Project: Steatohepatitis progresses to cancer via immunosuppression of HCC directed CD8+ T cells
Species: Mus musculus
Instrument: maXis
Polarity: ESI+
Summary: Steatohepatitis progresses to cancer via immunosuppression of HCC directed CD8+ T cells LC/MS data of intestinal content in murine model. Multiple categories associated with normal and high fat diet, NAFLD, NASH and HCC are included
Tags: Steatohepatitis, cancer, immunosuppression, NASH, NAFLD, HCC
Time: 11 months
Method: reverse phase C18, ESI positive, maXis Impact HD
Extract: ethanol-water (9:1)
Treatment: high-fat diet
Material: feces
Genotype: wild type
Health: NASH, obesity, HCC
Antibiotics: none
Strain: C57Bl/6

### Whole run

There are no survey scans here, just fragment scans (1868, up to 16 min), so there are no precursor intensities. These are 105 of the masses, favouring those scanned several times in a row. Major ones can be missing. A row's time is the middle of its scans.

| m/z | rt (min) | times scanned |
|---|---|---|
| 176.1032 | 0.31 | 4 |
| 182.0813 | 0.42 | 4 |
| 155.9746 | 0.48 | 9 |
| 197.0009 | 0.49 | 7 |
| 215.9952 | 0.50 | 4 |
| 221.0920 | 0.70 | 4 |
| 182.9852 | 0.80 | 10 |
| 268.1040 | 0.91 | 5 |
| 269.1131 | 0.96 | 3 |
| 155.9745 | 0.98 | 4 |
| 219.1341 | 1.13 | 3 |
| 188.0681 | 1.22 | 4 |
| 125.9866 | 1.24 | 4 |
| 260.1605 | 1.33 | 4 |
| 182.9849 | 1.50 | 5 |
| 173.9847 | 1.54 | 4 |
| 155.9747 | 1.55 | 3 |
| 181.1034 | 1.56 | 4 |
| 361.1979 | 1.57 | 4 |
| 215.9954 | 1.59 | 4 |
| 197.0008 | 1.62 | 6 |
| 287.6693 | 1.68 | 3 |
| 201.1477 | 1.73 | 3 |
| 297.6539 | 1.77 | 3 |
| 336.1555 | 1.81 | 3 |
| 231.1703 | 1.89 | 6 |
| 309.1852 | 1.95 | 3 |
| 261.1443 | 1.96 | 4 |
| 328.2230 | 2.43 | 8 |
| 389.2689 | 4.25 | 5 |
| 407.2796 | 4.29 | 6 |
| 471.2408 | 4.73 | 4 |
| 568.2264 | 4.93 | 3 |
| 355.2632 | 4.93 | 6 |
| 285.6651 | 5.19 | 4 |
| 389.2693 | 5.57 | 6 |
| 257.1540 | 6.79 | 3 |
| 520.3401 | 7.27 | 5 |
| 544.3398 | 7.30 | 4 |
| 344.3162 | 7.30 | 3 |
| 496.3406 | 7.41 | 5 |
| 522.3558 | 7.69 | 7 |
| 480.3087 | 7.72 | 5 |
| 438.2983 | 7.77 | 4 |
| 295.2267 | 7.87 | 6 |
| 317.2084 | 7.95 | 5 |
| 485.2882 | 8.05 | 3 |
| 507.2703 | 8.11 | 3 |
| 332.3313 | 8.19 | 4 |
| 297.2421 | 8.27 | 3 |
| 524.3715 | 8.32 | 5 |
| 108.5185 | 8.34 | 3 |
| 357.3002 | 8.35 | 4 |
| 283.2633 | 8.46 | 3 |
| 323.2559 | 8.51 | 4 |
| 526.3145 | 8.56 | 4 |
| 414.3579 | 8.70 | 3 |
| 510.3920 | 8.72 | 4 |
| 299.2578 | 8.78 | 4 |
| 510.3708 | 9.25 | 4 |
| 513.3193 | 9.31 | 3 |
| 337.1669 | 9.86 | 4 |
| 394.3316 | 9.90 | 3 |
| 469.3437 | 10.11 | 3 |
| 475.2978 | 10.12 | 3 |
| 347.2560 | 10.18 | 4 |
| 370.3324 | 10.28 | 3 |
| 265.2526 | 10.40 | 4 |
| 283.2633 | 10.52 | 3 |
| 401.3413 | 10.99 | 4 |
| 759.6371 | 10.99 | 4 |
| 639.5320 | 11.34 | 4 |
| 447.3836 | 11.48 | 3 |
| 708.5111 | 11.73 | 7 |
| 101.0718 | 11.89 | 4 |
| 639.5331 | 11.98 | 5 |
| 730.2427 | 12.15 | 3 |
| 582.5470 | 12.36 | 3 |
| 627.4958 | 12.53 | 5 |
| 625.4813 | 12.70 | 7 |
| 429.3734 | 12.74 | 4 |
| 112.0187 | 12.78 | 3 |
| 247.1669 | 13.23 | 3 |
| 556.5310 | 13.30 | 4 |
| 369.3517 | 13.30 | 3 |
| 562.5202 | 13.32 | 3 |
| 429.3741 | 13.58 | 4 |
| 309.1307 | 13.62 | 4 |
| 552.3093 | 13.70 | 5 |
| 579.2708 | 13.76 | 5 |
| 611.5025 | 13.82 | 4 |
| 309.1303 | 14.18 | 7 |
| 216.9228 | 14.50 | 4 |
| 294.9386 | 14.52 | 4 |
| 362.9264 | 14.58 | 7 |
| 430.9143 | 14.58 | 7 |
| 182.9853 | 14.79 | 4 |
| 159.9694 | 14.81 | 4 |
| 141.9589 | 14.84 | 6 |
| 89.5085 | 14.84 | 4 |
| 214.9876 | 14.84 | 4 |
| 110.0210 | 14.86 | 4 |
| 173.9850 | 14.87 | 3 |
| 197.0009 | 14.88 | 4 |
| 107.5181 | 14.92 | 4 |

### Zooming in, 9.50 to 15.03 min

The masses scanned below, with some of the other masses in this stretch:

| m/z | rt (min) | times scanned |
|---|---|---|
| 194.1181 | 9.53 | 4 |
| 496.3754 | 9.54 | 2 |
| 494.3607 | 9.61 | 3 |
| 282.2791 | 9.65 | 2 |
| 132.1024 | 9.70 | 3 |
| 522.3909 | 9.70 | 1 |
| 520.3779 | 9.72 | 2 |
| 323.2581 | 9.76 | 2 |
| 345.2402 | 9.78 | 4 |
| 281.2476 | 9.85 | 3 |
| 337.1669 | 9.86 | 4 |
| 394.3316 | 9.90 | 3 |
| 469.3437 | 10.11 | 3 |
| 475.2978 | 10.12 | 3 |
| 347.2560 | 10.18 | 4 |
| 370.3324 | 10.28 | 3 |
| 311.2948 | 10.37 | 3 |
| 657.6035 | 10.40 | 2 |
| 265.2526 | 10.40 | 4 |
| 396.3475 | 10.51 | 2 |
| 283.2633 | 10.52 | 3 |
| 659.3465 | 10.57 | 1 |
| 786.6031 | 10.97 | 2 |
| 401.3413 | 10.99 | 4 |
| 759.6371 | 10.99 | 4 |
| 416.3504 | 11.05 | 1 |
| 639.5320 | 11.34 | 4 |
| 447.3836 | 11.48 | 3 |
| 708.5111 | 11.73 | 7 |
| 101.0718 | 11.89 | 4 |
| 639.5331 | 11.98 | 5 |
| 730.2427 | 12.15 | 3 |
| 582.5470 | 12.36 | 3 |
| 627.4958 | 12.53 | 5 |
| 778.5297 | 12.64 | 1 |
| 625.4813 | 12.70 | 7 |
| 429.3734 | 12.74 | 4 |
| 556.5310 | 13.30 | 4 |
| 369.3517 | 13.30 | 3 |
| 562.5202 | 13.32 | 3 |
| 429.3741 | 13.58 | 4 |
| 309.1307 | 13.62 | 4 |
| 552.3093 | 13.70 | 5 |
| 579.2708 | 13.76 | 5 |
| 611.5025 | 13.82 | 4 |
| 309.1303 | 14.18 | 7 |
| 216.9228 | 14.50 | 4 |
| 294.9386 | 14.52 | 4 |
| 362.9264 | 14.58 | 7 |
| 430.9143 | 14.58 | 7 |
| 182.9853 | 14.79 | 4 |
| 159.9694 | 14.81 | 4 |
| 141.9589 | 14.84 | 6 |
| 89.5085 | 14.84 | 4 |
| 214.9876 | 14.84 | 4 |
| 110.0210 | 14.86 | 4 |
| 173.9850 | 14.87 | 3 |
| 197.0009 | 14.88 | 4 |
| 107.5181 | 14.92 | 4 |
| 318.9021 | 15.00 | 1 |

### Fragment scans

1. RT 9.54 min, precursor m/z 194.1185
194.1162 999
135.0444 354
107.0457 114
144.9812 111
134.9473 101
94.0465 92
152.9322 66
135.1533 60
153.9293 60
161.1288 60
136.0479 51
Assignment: Neutral losses: C3H9N to 135.0444.

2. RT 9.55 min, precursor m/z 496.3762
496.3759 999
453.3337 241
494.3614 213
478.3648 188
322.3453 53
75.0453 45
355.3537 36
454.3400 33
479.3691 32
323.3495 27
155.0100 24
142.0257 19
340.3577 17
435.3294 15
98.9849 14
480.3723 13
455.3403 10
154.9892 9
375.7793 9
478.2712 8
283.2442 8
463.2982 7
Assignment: Fragments: 453.3337 C23H50O6P+, 340.3577 C22H46NO+, 155.0100 C3H8O5P+, 98.9849 H4O4P+. Composition C25H55NO6P+; not identified further.

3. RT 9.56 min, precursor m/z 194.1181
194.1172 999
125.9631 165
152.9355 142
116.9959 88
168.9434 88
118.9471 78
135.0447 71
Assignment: Neutral losses: C3H9N to 135.0447. Tentative composition C11H16NO2+. This scan alone may not settle the call.

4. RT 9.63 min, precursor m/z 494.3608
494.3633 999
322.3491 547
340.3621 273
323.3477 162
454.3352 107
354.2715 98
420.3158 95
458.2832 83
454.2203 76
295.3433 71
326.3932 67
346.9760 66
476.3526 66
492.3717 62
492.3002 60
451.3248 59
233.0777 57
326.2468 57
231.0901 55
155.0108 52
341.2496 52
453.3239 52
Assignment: Neutral losses: H2O to 476.3526. Peaks explained: 476.3526 C25H51NO5P+, 326.2468 C15H37NO4P+, 322.3491 C22H44N+, 155.0108 C3H8O5P+. Tentatively the lipid LPE O-20:1 (C25H52NO6P, [M+H]+).

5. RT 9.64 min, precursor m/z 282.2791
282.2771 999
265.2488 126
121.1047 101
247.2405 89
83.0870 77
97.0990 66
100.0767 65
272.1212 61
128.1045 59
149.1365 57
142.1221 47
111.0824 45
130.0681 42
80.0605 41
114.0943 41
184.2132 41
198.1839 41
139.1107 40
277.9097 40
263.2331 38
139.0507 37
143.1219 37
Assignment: Low-mass fragments fit 100.0767 C5H10NO+.

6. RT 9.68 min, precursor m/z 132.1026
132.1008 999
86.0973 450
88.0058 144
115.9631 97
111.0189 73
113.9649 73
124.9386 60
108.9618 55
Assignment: Neutral losses: CH2O2 to 86.0973. Low-mass fragments fit 86.0973 C5H12N+. Often a marker: 86.0973 (leucine or isoleucine immonium); isomers are possible.

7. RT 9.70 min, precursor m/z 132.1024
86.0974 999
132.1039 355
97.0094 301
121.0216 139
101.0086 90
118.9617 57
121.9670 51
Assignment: Neutral losses: CH2O2 to 86.0974. Tentatively Leucine, CC(C)CC(N)C(=O)O or a related isomer (C6H13NO2, [M+H]+). Confidence 0.50.

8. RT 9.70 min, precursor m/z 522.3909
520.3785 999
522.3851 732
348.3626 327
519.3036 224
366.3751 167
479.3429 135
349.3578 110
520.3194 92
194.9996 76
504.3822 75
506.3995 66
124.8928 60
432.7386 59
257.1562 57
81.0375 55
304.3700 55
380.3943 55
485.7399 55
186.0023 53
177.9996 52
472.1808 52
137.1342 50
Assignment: Tentative formulas, best first: C27H57NO6P+, score 0.83. Top candidate: [M+H]+ of C27H56NO6P. Assuming C27H57NO6P+: assigned product ions: 366.3751 C24H48NO+, 348.3626 C24H46N+.

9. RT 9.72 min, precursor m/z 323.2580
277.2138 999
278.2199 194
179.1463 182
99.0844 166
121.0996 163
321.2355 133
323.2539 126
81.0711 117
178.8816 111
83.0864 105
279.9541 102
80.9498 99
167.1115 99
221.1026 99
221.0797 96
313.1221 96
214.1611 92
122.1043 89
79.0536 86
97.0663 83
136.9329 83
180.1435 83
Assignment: Fragments: 83.0864 C6H11+, 81.0711 C6H9+. C20H35O3+; most likely C20H34O3 as [M+H]+. No structure assigned.

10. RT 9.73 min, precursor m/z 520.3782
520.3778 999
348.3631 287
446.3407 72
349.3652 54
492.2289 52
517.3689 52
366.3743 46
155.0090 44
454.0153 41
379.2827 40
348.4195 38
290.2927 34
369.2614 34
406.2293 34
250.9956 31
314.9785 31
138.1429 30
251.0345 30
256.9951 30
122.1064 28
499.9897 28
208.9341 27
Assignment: Tentative composition C27H55NO6P+. This scan alone may not settle the call.

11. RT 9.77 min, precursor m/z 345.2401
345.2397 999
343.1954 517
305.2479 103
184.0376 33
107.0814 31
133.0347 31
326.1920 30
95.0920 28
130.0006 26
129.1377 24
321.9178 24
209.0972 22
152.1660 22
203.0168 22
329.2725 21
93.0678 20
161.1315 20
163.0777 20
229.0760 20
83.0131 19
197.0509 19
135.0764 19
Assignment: Appears at about the same time as scan 9, and together they fit one molecule, C20H34O3, as [M+H]+ there and [M+Na]+ here. That would make the ion C20H34NaO3+.

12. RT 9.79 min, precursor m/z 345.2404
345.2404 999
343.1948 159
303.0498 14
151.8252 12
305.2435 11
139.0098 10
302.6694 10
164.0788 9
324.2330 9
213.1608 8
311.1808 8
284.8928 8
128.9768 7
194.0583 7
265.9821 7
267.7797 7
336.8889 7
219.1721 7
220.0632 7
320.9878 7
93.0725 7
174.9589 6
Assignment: Appears at about the same time as scan 9, and together they fit one molecule, C20H34O3, as [M+H]+ there and [M+Na]+ here. The ion is then C20H34NaO3+.

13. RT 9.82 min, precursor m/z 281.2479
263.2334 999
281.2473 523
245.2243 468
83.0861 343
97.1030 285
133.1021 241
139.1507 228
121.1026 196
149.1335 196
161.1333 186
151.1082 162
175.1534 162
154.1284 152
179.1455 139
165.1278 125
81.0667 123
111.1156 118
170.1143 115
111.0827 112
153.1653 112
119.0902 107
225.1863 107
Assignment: Neutral losses: C4H8 to 225.1863. Peaks explained: 149.1335 C11H17+, 133.1021 C10H13+, 83.0861 C6H11+. Composition C18H33O2+; not identified further.

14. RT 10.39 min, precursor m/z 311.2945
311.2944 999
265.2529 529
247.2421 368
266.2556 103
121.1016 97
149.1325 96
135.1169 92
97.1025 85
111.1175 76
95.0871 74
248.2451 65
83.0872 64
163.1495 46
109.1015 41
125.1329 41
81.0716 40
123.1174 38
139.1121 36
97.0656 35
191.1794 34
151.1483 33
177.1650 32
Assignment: Assigned ions: 265.2529 C18H33O+, 247.2421 C18H31+, 149.1325 C11H17+, 121.1016 C9H13+. C20H39O2+; most likely C20H38O2 as [M+H]+. No structure assigned. Confidence 0.98.

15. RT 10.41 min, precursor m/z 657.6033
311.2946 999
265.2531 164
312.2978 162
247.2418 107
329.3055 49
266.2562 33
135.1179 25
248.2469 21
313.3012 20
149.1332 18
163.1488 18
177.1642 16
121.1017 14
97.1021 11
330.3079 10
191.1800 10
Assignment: Fragments: 329.3055 C20H41O3+, 311.2946 C20H39O2+, 265.2531 C18H33O+, 247.2418 C18H31+. Composition C40H81O6+; not identified further. Confidence 0.99.

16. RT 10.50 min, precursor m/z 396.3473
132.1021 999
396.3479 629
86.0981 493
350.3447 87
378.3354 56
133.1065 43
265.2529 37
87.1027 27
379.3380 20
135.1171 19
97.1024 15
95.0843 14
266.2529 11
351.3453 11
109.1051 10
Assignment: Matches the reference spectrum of FA 18:1 amide of leucine: C24H45NO3, ion [M+H]+. Double-bond position and branching are not determined.

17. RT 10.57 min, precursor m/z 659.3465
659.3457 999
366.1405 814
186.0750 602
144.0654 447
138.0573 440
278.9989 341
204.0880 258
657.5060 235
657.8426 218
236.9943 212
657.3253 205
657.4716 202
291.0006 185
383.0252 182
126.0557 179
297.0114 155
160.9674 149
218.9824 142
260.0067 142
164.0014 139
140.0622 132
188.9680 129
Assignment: Low-mass fragments fit 144.0654 C6H10NO3+, 126.0557 C6H8NO2+.

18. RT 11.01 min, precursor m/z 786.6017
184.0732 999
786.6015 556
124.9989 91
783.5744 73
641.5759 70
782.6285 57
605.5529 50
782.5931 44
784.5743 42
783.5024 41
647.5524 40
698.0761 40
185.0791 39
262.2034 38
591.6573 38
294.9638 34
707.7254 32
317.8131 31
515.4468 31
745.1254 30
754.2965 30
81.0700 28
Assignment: Fragment formulas: 647.5524 C41H76O3P+, 605.5529 C39H73O4+, 184.0732 C5H15NO4P+. phosphatidylcholine; PC 36:2; C44H84NO8P; [M+H]+.

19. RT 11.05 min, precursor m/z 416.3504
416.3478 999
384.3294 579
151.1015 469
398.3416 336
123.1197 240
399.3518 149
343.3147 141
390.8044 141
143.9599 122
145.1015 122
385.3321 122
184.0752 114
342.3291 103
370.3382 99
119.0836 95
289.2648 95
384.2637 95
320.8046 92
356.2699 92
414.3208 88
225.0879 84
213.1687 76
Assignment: Neutral losses: H2O to 398.3416. Low-mass fragments fit 145.1015 C11H13+.

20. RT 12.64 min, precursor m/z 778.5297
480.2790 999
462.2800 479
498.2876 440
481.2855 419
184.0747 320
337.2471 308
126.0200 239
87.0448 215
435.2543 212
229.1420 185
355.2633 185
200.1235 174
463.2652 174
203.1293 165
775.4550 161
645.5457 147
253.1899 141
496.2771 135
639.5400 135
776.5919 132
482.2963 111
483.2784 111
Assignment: Low-mass fragments fit 87.0448 C4H7O2+.

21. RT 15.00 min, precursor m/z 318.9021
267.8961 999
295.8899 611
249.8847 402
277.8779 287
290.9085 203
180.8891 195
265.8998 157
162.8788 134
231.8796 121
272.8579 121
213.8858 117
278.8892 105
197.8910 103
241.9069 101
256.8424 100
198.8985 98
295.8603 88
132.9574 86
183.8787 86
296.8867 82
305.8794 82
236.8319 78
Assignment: Reads as inorganic or metal-containing ion. Confidence 0.65.

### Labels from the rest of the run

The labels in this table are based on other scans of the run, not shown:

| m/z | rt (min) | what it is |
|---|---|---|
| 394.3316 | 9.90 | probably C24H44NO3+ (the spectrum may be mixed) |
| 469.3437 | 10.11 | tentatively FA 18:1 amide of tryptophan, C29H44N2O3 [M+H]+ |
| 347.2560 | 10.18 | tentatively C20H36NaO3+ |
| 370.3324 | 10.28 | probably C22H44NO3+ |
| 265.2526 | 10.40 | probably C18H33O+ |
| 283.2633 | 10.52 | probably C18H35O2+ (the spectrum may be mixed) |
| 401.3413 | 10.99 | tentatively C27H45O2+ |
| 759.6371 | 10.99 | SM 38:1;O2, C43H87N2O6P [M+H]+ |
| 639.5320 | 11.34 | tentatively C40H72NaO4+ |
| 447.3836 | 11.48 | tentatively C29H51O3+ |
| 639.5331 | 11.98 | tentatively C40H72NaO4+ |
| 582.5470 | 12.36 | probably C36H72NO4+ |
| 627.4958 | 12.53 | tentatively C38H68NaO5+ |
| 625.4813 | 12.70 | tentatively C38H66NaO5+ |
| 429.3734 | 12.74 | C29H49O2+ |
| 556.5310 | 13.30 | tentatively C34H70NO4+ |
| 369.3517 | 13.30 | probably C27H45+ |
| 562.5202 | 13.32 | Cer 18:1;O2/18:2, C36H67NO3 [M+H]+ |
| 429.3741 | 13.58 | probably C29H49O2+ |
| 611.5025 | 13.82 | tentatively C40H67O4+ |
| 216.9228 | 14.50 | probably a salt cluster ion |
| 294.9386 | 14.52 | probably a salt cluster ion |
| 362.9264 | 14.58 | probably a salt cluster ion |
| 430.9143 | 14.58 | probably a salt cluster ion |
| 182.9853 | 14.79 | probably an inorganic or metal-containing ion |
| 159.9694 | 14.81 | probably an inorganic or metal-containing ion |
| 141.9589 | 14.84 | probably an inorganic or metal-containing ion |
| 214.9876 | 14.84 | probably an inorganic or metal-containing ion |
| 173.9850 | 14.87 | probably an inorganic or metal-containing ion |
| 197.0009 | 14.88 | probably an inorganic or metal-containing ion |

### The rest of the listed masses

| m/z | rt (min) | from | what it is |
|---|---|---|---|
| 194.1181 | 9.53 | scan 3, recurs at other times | tentatively C11H16NO2+ (perhaps background, or a peak's tail) |
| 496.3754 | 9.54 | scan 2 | probably C25H55NO6P+ |
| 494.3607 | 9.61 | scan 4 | tentatively LPE O-20:1, C25H52NO6P [M+H]+ |
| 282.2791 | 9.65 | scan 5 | unknown |
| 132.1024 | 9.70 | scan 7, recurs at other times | tentatively Leucine or an isomer, C6H13NO2 [M+H]+ (perhaps background, or a peak's tail) |
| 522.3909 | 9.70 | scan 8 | unknown |
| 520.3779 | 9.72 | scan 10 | tentatively C27H55NO6P+ |
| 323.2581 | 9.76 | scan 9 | probably C20H34O3 [M+H]+ |
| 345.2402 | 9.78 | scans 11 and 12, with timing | probably [M+Na]+ of the molecule that gives 323.2581 (C20H34O3) |
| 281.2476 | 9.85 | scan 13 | probably C18H33O2+ |
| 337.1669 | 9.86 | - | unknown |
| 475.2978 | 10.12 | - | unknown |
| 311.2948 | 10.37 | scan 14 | probably C20H38O2 [M+H]+ |
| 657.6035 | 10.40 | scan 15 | C40H81O6+ |
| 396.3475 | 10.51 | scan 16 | putatively FA 18:1 amide of leucine, C24H45NO3 [M+H]+ |
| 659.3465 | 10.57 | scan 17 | unknown |
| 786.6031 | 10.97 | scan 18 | PC 36:2, C44H84NO8P [M+H]+ |
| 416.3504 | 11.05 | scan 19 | unknown |
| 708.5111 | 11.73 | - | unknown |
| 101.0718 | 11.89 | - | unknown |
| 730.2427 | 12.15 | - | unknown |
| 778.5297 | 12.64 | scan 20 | unknown |
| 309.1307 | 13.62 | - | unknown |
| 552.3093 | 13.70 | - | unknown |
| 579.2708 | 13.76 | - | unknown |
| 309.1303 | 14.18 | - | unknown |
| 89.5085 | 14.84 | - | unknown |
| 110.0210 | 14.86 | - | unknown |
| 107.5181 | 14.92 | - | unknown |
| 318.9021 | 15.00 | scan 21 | probably an inorganic or metal-containing ion |

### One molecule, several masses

- At 9.76 min, 2 masses probably come from one molecule, C20H34O3: 323.2581 [M+H]+ and 345.2402 [M+Na]+.